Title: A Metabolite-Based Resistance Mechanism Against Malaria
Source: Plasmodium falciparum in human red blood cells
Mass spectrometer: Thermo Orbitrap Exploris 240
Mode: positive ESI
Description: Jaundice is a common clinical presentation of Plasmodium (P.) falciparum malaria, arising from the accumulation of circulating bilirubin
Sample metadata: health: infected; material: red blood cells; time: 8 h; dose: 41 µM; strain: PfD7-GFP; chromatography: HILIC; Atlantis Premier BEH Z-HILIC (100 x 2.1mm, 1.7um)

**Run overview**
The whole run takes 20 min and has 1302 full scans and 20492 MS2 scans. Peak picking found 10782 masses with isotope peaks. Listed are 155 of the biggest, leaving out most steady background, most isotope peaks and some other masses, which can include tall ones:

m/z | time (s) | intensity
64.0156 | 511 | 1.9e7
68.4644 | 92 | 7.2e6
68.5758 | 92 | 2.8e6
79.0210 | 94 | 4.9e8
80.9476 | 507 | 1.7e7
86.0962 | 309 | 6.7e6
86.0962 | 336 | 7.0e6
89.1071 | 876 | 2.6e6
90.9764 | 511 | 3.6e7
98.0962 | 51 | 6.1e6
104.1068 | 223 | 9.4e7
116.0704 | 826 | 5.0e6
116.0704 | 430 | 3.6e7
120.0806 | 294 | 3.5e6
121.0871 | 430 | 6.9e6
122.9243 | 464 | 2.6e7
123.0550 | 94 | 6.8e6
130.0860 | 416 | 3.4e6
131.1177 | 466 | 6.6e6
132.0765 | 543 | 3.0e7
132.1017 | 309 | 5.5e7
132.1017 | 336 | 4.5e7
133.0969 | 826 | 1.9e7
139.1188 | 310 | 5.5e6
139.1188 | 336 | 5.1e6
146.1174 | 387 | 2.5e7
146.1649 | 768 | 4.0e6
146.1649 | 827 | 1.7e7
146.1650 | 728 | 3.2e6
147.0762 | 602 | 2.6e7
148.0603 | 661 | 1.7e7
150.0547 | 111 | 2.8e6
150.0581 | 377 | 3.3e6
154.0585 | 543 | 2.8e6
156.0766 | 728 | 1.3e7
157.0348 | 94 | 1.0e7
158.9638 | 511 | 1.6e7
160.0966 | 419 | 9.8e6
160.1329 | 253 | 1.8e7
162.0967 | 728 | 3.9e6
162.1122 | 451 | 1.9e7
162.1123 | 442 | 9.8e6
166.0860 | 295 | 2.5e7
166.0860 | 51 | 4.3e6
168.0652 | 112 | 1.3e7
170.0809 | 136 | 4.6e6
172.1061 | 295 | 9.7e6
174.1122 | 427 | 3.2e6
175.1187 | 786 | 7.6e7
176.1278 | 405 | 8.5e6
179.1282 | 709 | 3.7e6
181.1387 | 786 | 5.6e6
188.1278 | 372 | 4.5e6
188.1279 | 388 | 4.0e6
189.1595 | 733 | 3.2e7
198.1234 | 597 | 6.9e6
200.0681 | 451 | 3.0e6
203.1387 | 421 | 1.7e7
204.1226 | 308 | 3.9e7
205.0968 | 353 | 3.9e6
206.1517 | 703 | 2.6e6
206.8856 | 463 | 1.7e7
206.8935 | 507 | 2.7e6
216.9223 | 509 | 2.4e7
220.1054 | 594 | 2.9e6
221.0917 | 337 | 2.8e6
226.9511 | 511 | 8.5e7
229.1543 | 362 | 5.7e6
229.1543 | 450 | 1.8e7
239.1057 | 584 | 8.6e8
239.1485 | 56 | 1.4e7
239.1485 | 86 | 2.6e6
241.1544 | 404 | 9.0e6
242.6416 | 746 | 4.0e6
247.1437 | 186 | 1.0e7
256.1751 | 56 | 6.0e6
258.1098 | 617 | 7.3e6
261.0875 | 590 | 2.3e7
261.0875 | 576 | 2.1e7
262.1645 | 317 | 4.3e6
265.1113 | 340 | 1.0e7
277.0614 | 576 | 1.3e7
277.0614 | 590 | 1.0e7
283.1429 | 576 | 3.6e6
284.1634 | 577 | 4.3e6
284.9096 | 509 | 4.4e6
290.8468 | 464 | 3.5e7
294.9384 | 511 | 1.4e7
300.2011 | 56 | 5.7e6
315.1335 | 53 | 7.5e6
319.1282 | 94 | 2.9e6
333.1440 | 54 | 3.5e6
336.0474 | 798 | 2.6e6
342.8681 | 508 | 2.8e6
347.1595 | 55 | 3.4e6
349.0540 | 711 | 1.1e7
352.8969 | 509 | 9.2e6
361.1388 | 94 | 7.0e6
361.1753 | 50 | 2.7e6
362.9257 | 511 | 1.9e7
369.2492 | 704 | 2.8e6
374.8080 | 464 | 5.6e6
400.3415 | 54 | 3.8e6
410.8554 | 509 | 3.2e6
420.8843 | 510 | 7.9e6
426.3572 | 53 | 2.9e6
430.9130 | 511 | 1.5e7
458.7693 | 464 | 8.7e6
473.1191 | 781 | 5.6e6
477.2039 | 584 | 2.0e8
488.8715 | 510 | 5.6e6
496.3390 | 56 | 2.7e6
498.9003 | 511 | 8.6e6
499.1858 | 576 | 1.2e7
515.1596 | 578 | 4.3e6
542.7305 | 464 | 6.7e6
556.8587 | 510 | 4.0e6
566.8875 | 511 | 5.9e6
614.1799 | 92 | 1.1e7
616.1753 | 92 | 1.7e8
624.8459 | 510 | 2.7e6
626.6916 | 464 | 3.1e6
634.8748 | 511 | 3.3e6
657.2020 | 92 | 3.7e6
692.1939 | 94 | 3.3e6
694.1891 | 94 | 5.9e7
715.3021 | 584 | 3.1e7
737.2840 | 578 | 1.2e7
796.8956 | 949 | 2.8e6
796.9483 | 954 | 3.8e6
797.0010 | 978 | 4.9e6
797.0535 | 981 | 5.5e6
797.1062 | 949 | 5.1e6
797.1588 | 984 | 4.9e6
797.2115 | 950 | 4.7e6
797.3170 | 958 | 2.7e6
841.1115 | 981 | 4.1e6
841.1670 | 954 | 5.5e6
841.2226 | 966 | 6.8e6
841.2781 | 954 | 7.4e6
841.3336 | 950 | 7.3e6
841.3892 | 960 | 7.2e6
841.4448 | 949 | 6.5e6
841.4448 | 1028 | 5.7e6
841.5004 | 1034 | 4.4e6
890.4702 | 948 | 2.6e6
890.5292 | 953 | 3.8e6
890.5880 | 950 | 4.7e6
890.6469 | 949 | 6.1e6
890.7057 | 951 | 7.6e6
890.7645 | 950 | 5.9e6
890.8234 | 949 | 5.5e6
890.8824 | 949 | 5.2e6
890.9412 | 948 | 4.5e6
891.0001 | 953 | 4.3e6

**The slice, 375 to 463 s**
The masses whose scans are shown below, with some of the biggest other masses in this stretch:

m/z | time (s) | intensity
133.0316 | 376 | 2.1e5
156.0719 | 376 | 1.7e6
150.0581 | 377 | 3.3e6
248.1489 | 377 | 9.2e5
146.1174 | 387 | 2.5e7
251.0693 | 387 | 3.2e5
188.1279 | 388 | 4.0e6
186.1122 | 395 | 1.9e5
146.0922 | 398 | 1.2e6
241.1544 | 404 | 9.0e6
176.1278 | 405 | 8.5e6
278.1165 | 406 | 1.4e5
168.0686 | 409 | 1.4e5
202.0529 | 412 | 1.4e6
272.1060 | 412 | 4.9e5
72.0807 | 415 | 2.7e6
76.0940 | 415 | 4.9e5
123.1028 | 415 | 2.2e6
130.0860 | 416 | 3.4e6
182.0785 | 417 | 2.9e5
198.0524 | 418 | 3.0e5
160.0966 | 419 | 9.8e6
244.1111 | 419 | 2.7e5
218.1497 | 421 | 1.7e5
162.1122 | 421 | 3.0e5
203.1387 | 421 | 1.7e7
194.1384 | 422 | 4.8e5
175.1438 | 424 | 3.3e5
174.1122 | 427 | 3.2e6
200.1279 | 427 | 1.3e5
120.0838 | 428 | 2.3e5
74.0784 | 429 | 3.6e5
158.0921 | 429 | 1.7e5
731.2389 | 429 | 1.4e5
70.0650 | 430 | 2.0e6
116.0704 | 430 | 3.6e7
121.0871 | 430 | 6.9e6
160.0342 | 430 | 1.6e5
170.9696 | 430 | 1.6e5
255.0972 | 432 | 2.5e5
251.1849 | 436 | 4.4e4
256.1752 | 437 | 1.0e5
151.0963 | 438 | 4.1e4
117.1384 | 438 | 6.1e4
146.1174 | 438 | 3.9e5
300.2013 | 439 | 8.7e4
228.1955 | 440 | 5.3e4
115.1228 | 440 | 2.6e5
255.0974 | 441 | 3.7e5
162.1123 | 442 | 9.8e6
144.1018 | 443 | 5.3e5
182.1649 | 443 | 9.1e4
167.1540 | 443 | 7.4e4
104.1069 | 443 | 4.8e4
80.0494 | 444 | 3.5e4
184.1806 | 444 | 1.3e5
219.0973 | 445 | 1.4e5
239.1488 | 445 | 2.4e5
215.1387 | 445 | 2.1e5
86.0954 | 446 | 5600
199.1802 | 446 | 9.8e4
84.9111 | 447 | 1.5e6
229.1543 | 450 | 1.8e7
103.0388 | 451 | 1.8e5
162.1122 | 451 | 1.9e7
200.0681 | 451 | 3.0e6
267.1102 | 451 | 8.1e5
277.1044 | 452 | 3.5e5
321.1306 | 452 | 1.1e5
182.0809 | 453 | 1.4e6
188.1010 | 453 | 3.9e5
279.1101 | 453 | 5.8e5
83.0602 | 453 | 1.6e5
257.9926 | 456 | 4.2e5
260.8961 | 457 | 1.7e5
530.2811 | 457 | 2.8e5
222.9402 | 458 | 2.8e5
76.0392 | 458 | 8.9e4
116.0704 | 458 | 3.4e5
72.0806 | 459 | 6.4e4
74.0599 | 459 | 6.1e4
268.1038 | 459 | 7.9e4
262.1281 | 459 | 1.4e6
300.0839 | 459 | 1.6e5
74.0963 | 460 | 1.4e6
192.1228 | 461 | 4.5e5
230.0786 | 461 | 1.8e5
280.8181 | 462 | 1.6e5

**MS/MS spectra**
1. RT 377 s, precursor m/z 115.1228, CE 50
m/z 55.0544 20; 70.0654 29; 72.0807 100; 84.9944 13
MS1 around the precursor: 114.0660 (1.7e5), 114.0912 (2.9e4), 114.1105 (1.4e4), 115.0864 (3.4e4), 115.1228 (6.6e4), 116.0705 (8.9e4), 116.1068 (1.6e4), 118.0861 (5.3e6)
Ion C6H15N2+, likely [M+H]+ of C6H14N2; structure open.
Assigned peaks:
55.0544 C4H7+
70.0654 C4H8N+
72.0807 C4H10N+
Candidates for C6H14N2 [M+H]+, with the chance of each:
2,4,5-trimethylimidazolidine, CC1NC(C)C(C)N1: 5%
2-methyl-1,3-diazepane, CC1NCCCCN1: 4%
N'-ethenylbutane-1,4-diamine, C=CNCCCCN: 4%
2-(aziridin-1-yl)-2-methylpropan-1-amine, CC(C)(CN)N1CC1: 3%
something else: 84%

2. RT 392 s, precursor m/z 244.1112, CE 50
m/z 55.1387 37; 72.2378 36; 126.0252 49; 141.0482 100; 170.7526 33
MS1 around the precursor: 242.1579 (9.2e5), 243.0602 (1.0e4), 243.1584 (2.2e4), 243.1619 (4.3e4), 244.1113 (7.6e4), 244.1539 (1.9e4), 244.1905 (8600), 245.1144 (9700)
Ion formula probably C10H18N3O2S+.
Assigned peaks:
126.0252 C5H6N2S+•
141.0482 C6H9N2S+
Candidates for C10H17N3O2S [M+H]+, with the chance of each:
S-methyl-ergothioneine, CSc1ncc(CC(C(=O)[O-])[N+](C)(C)C)[nH]1: 46%
something else: 54%

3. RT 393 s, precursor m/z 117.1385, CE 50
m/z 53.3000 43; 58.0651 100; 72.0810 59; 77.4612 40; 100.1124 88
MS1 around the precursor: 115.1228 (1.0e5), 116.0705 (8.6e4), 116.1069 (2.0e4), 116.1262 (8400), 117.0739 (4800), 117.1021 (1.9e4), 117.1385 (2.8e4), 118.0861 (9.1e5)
Ion C6H17N2+, likely [M+H]+ of C6H16N2; structure open. Likely class: Organonitrogen compounds.
Assigned peaks:
58.0651 C3H8N+
72.0810 C4H10N+
100.1124 C6H14N+

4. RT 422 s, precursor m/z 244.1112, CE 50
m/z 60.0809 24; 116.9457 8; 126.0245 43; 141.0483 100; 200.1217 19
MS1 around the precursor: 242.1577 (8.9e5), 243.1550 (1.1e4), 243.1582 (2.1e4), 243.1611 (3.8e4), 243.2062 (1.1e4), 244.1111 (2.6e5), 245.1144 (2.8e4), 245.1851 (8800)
Composition C10H18N3O2S+; not identified further. Likely class: Carboxylic acids and derivatives.
Assigned peaks:
60.0809 C3H10N+
126.0245 C5H6N2S+•
141.0483 C6H9N2S+
200.1217 C9H18N3S+

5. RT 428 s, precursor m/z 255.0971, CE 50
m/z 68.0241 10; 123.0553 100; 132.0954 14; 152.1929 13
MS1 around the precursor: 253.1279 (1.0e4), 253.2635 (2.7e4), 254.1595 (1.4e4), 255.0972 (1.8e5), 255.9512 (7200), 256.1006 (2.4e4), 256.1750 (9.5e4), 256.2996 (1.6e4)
Composition C11H15N2O5+; not identified further.
Assigned peaks:
123.0553 C6H7N2O+

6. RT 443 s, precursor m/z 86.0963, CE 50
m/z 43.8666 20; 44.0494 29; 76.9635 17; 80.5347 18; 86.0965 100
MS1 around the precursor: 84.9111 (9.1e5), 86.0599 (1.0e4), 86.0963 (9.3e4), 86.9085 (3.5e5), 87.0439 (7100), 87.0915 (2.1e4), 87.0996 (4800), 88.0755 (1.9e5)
Composition C5H12N+; not identified further. A better scan would help confirm this.

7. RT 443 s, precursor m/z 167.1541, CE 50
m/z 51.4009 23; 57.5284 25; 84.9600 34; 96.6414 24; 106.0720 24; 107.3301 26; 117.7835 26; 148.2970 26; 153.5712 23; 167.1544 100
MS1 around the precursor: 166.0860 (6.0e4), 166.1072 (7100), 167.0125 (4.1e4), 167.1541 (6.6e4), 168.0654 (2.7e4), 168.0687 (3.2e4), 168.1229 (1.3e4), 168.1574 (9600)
Ion formula probably C10H19N2+. This ion alone may not settle the call. Some main peaks are unassigned, so the spectrum may be mixed.

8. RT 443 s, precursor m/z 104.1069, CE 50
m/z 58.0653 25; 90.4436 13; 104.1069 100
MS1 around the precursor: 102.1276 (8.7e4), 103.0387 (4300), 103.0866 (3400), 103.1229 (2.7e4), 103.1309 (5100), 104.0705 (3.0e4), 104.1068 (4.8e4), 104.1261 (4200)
Composition C5H14NO+; not identified further. Likely class: Organonitrogen compounds. A better scan would help confirm this.
Assigned peaks:
58.0653 C3H8N+
104.1069 C5H14NO+ precursor

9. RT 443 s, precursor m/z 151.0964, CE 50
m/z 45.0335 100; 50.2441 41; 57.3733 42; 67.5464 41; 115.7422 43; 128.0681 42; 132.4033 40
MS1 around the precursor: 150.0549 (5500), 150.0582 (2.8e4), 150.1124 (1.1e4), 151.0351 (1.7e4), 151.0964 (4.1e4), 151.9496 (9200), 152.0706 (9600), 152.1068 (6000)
Composition C6H15O4+; not identified further. Some main peaks are unassigned, so the spectrum may be mixed.

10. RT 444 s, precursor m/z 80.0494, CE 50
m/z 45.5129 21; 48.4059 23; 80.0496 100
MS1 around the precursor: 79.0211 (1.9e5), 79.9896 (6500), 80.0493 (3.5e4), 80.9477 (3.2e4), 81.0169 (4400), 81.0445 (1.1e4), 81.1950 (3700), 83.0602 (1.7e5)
Ion formula probably C5H6N+. May be an in-source fragment.

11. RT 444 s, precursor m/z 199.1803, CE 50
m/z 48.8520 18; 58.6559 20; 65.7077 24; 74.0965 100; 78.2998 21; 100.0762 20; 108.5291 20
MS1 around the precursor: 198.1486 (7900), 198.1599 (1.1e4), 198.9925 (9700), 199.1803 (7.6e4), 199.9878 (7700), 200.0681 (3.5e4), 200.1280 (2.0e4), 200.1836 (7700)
Ion C11H23N2O+, likely [M+H]+ of C11H22N2O; structure open. Likely class: Organic carbonic acids and derivatives.
Assigned peaks:
74.0965 C4H12N+
100.0762 C5H10NO+
Candidates for C11H22N2O [M+H]+, with the chance of each:
3-cyclohexyl-1,1-diethylurea, CCN(CC)C(=O)NC1CCCCC1: 21%
something else: 79%

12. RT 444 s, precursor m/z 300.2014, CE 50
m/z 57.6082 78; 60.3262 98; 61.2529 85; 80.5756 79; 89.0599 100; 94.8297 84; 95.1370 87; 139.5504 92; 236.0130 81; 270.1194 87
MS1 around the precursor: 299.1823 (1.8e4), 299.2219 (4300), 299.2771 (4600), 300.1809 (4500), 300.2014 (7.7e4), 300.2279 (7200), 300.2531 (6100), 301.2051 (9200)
Ion formula probably C12H30NO7+. This ion alone may not settle the call. Some main peaks are unassigned, so the spectrum may be mixed.

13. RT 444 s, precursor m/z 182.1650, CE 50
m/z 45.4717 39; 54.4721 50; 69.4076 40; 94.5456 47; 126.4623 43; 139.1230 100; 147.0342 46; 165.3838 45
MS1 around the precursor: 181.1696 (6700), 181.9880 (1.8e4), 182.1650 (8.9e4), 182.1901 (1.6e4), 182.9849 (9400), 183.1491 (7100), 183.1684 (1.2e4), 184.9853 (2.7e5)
Composition C10H20N3+; not identified further. A better scan would help confirm this. Some main peaks are unassigned, so the spectrum may be mixed.

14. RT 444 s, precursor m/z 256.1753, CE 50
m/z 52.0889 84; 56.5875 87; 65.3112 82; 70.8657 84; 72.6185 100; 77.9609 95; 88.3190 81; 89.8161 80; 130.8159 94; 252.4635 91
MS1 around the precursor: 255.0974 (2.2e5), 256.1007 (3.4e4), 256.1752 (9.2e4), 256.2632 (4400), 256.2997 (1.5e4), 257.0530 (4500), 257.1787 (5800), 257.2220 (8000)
Ion formula probably C10H26NO6+. This ion alone may not settle the call. Some main peaks are unassigned, so the spectrum may be mixed.

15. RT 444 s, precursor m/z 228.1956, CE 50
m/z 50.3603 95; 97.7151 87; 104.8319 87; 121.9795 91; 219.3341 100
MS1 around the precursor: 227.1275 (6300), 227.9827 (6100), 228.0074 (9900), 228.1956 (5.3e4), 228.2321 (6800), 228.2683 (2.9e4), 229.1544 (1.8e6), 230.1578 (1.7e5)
Composition C13H26NO2+; not identified further. A better scan would help confirm this. Some main peaks are unassigned, so the spectrum may be mixed. The spectrum may be mixed.

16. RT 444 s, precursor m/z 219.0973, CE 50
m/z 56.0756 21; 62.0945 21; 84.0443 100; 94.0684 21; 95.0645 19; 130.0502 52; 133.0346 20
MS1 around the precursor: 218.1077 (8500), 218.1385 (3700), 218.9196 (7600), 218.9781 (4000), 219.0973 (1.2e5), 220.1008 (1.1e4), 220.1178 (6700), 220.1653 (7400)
Ion C8H15N2O5+, likely [M+H]+ of C8H14N2O5; structure open. Likely class: Carboxylic acids and derivatives.
Assigned peaks:
84.0443 C4H6NO+
130.0502 C5H8NO3+
Candidates for C8H14N2O5 [M+H]+, with the chance of each:
Alanine glutamate, CC(N)C(=O)NC(CCC(=O)O)C(=O)O: 44%
CC(NC(=O)CCC(N)C(=O)O)C(=O)O: 16%
something else: 40%

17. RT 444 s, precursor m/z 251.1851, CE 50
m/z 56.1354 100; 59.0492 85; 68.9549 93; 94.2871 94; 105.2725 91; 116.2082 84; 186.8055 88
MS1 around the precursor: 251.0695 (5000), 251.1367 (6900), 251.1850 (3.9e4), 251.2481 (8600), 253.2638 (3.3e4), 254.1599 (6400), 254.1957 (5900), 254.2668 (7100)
Ion formula probably C12H27O5+. A better scan would help confirm this. Some main peaks are unassigned, so the spectrum may be mixed.

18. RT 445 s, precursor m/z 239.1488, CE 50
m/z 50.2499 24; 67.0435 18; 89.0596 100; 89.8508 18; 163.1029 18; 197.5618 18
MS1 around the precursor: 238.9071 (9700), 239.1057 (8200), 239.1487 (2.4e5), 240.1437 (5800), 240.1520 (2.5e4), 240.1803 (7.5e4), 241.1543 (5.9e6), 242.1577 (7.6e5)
Tentatively pentaethylene glycol, OCCOCCOCCOCCOCCO (C10H22O6, [M+H]+).
Assigned peaks:
89.0596 C4H9O2+
Candidates for C10H22O6 [M+H]+, with the chance of each:
pentaethylene glycol, OCCOCCOCCOCCOCCO: 52%
something else: 48%

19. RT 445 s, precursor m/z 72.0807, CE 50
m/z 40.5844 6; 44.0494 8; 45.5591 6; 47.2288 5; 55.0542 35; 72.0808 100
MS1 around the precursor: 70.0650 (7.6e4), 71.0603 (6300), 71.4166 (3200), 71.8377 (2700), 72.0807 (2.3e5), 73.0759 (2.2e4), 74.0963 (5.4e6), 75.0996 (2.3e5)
Ion C4H10N+, likely [M+H]+ of C4H9N; structure open.
Assigned peaks:
44.0494 C2H6N+
55.0542 C4H7+
72.0808 C4H10N+ precursor
Candidates, with the chance of each:
Pyrrolidine, C1CCNC1 as [M+H]+: 22%
1-aminobutan-2-ol, CCC(O)CN as [M+H-H2O]+: 3%
something else: 75%

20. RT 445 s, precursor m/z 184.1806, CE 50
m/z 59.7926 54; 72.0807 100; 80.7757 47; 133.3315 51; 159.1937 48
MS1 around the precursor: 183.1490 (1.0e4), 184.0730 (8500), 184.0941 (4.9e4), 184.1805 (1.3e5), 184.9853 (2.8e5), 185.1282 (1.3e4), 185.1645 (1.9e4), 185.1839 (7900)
Composition C10H22N3+; not identified further. A better scan would help confirm this. Some main peaks are unassigned, so the spectrum may be mixed.

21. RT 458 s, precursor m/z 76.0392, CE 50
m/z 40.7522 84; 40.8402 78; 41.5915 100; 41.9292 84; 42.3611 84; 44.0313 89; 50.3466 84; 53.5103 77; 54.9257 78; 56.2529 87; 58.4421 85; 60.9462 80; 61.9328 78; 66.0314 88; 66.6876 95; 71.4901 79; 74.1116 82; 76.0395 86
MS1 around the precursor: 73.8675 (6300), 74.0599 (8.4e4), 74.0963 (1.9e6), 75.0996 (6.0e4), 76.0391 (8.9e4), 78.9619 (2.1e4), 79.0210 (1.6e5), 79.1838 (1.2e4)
Ion formula probably C2H6NO2+. A better scan would help confirm this. Some main peaks are unassigned, so the spectrum may be mixed.

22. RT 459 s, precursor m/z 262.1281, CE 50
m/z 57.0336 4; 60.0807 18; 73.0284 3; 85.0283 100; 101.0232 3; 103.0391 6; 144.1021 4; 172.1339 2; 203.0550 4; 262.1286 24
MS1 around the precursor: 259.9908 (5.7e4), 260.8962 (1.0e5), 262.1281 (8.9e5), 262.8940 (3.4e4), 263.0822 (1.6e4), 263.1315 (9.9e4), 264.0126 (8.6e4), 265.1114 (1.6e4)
C11H19NO6, seen as [M+H]+: CAR 4:1;O2. Compound class: acylcarnitine.
Assigned peaks:
57.0336 C3H5O+
60.0807 C3H10N+
73.0284 C3H5O2+
85.0283 C4H5O2+
101.0232 C4H5O3+
103.0391 C4H7O3+
144.1021 C7H14NO2+
203.0550 C8H11O6+
262.1286 C11H20NO6+ precursor

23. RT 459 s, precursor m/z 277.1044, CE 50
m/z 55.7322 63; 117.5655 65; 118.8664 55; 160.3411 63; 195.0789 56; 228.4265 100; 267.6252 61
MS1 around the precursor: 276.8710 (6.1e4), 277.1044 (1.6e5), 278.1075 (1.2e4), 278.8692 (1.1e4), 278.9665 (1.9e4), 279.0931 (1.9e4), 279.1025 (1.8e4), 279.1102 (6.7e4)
Ion formula probably C10H22KO6+. This ion alone may not settle the call. Some main peaks are unassigned, so the spectrum may be mixed.

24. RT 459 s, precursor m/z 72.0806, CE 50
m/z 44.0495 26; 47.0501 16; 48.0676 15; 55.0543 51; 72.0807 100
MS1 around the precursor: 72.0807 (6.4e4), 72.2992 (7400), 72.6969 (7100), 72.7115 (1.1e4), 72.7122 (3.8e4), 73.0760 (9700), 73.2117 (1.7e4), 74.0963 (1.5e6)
Ion C4H10N+, likely [M+H]+ of C4H9N; structure open.
Assigned peaks:
44.0495 C2H6N+
55.0543 C4H7+
72.0807 C4H10N+ precursor
Candidates for C4H9N [M+H]+, with the chance of each:
Pyrrolidine, C1CCNC1: 18%
something else: 82%

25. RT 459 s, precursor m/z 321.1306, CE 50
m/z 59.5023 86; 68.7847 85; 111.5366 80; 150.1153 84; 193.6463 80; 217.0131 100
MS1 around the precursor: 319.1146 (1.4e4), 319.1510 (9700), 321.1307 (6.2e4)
Ion formula probably C12H26KO7+. This ion alone may not settle the call. Some main peaks are unassigned, so the spectrum may be mixed.

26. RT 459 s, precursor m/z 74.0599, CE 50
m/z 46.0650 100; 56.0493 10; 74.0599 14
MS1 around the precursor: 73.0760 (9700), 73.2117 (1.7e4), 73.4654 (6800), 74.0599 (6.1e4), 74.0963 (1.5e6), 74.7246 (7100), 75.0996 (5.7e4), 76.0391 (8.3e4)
Tentatively Dimethylformamide, CN(C)C=O (C3H7NO, [M+H]+). The spectrum may be mixed.
Assigned peaks:
46.0650 C2H8N+
56.0493 C3H6N+
74.0599 C3H8NO+ precursor
Candidates for C3H7NO [M+H]+, with the chance of each:
Dimethylformamide, CN(C)C=O: 53%
N-Methylacetamide, CNC(C)=O: 13%
Aminoacetone, CC(=O)CN: 4%
Propanamide, CCC(N)=O: 3%
something else: 27%

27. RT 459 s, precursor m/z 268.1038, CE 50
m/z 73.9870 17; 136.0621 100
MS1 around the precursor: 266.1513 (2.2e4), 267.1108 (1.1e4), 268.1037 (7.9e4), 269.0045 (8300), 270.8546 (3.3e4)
Composition C10H14N5O4+; not identified further. A better scan would help confirm this.
Assigned peaks:
73.9870 CNO3+
136.0621 C5H6N5+
Candidates for C10H13N5O4 [M+H]+, with the chance of each:
2-(hydroxymethyl)-5-(2-imino-1H-purin-9-yl)oxolane-3,4-diol, N=c1nc2c(c[nH]1)ncn2C1OC(CO)C(O)C1O: 13%
Adenosine, Nc1ncnc2c1ncn2C1OC(CO)C(O)C1O: 5%
2-(6-aminopurin-9-yl)oxane-3,4,5-triol, Nc1ncnc2c1ncn2C1OCC(O)C(O)C1O: 5%
something else: 77%

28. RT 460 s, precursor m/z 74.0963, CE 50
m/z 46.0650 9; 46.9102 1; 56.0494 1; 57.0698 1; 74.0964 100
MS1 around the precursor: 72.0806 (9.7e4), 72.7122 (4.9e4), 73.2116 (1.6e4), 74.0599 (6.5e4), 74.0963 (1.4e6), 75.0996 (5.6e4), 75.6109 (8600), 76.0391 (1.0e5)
Composition C4H12N+; not identified further. Likely class: Organonitrogen compounds.
Assigned peaks:
46.0650 C2H8N+
57.0698 C4H9+
74.0964 C4H12N+ precursor

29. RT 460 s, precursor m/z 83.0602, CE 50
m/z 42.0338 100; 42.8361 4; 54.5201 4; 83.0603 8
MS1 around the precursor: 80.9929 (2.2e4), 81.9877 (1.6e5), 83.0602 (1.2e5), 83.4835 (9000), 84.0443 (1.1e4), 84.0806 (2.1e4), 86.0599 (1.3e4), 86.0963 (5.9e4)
Composition C4H7N2+; not identified further. A better scan would help confirm this.
Assigned peaks:
42.0338 C2H4N+
83.0603 C4H7N2+ precursor

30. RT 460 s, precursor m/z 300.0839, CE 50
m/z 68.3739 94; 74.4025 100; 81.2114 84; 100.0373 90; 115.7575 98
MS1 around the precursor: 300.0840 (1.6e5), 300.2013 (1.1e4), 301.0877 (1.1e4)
Elutes with scan 22, and the two masses fit one molecule, C11H19NO6, as [M+H]+ there and [M+K]+ here. So this ion is probably C11H19KNO6+.

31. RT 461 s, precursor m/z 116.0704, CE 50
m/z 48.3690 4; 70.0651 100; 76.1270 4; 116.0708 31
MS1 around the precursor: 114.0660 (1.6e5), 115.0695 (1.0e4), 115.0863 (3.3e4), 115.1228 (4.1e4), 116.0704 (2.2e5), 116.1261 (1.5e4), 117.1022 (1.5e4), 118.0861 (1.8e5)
Ion C5H10NO2+, likely [M+H]+ of C5H9NO2; structure open. Likely class: Carboxylic acids and derivatives. A better scan would help confirm this.
Assigned peaks:
70.0651 C4H8N+
116.0708 C5H10NO2+ precursor
Candidates for C5H9NO2 [M+H]+, with the chance of each:
Proline, O=C(O)C1CCCN1: 33%
something else: 67%

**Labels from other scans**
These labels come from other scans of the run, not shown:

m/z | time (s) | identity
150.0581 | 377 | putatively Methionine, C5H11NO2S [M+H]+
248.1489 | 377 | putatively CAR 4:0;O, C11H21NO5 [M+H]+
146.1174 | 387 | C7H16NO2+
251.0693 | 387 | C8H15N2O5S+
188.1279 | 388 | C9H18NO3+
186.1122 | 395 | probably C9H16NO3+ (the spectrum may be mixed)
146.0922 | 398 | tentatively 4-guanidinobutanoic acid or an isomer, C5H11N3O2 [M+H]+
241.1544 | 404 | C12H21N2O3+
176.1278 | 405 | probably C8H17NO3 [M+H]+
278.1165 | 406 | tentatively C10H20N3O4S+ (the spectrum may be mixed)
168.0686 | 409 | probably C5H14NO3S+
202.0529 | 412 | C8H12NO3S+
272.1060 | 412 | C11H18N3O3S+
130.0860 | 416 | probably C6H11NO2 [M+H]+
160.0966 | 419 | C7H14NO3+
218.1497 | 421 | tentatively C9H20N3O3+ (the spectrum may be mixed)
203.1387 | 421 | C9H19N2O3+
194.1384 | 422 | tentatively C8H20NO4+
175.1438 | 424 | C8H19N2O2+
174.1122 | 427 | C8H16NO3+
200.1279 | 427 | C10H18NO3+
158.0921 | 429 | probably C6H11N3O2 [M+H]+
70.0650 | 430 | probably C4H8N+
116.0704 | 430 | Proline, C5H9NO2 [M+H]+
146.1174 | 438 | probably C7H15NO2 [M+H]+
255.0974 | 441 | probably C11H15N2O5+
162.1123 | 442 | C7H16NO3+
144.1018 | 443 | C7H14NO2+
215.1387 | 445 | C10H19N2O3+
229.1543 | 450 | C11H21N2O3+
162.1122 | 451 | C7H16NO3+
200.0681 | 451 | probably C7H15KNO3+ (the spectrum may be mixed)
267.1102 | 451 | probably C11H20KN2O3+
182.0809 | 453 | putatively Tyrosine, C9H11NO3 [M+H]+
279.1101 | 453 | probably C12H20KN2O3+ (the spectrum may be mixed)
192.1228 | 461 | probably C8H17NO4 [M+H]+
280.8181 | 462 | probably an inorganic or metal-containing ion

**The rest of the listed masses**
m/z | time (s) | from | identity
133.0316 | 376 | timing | probably [M+H-NH3]+ of the molecule that gives 150.0581 (putatively Methionine)
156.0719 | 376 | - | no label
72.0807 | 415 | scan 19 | probably C4H9N [M+H]+
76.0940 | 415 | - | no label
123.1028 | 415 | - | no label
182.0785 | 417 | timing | probably [M+Na]+ of the molecule that gives 160.0966 (C7H13NO3)
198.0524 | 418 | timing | probably [M+K]+ of the molecule that gives 160.0966 (C7H13NO3)
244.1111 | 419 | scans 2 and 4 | tentatively C10H18N3O2S+
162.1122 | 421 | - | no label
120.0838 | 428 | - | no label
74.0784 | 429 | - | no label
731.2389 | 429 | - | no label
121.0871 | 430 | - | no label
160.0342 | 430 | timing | probably [M+2Na-H]+ of the molecule that gives 116.0704 (Proline)
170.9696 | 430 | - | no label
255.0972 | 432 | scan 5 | C11H15N2O5+
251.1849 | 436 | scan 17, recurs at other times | tentatively C12H27O5+ (the spectrum may be mixed) (perhaps background, or a peak's tail)
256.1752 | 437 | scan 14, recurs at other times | tentatively C10H26NO6+ (the spectrum may be mixed) (perhaps background, or a peak's tail)
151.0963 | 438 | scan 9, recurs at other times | probably C6H15O4+ (the spectrum may be mixed) (perhaps background, or a peak's tail)
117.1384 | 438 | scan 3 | probably C6H16N2 [M+H]+
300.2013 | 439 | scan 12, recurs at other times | tentatively C12H30NO7+ (the spectrum may be mixed) (perhaps background, or a peak's tail)
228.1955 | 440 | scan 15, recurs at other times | probably C13H26NO2+ (the spectrum may be mixed) (perhaps background, or a peak's tail)
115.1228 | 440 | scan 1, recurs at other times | probably C6H14N2 [M+H]+ (perhaps background, or a peak's tail)
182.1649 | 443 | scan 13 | probably C10H20N3+ (the spectrum may be mixed)
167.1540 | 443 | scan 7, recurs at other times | tentatively C10H19N2+ (the spectrum may be mixed) (perhaps background, or a peak's tail)
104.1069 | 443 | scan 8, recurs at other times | probably C5H14NO+ (perhaps background, or a peak's tail)
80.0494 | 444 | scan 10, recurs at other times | tentatively C5H6N+ (perhaps background, or a peak's tail)
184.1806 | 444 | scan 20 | probably C10H22N3+ (the spectrum may be mixed)
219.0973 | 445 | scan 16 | probably C8H14N2O5 [M+H]+
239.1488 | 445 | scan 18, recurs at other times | tentatively pentaethylene glycol, C10H22O6 [M+H]+, usually a lab contaminant (perhaps background, or a peak's tail)
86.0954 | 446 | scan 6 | probably C5H12N+
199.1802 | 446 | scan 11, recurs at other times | probably C11H22N2O [M+H]+ (perhaps background, or a peak's tail)
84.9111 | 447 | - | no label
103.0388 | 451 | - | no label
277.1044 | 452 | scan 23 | tentatively C10H22KO6+ (the spectrum may be mixed)
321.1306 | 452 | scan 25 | tentatively C12H26KO7+ (the spectrum may be mixed)
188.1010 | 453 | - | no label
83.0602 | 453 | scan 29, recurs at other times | probably C4H7N2+ (perhaps background, or a peak's tail)
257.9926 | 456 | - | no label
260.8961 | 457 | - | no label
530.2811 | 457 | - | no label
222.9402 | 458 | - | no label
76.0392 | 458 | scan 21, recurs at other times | tentatively C2H6NO2+ (the spectrum may be mixed) (perhaps background, or a peak's tail)
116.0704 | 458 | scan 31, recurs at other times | probably C5H9NO2 [M+H]+ (perhaps background, or a peak's tail)
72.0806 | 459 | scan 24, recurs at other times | probably C4H9N [M+H]+ (perhaps background, or a peak's tail)
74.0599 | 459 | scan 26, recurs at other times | tentatively Dimethylformamide, C3H7NO [M+H]+ (the spectrum may be mixed), usually a lab contaminant (perhaps background, or a peak's tail)
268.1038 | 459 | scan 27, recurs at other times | probably C10H14N5O4+ (perhaps background, or a peak's tail)
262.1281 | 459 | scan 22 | putatively CAR 4:1;O2, C11H19NO6 [M+H]+
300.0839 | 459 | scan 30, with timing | probably [M+K]+ of the molecule that gives 262.1281 (putatively CAR 4:1;O2)
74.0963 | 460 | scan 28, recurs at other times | C4H12N+ (perhaps background, or a peak's tail)
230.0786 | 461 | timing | probably [M+K]+ of the molecule that gives 192.1228 (C8H17NO4)

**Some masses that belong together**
- At 377 s, 2 masses probably come from one molecule, putatively Methionine (C5H11NO2S): 150.0581 [M+H]+ and 133.0316 [M+H-NH3]+.
- At 419 s, 3 masses probably come from one molecule, C7H13NO3: 160.0966 [M+H]+, 182.0785 [M+Na]+ and 198.0524 [M+K]+.
- At 430 s, 2 masses probably come from one molecule, Proline (C5H9NO2): 116.0704 [M+H]+ and 160.0342 [M+2Na-H]+.
- At 459 s, 2 masses probably come from one molecule, putatively CAR 4:1;O2 (C11H19NO6): 262.1281 [M+H]+ and 300.0839 [M+K]+.
- At 461 s, 2 masses probably come from one molecule, C8H17NO4: 192.1228 [M+H]+ and 230.0786 [M+K]+.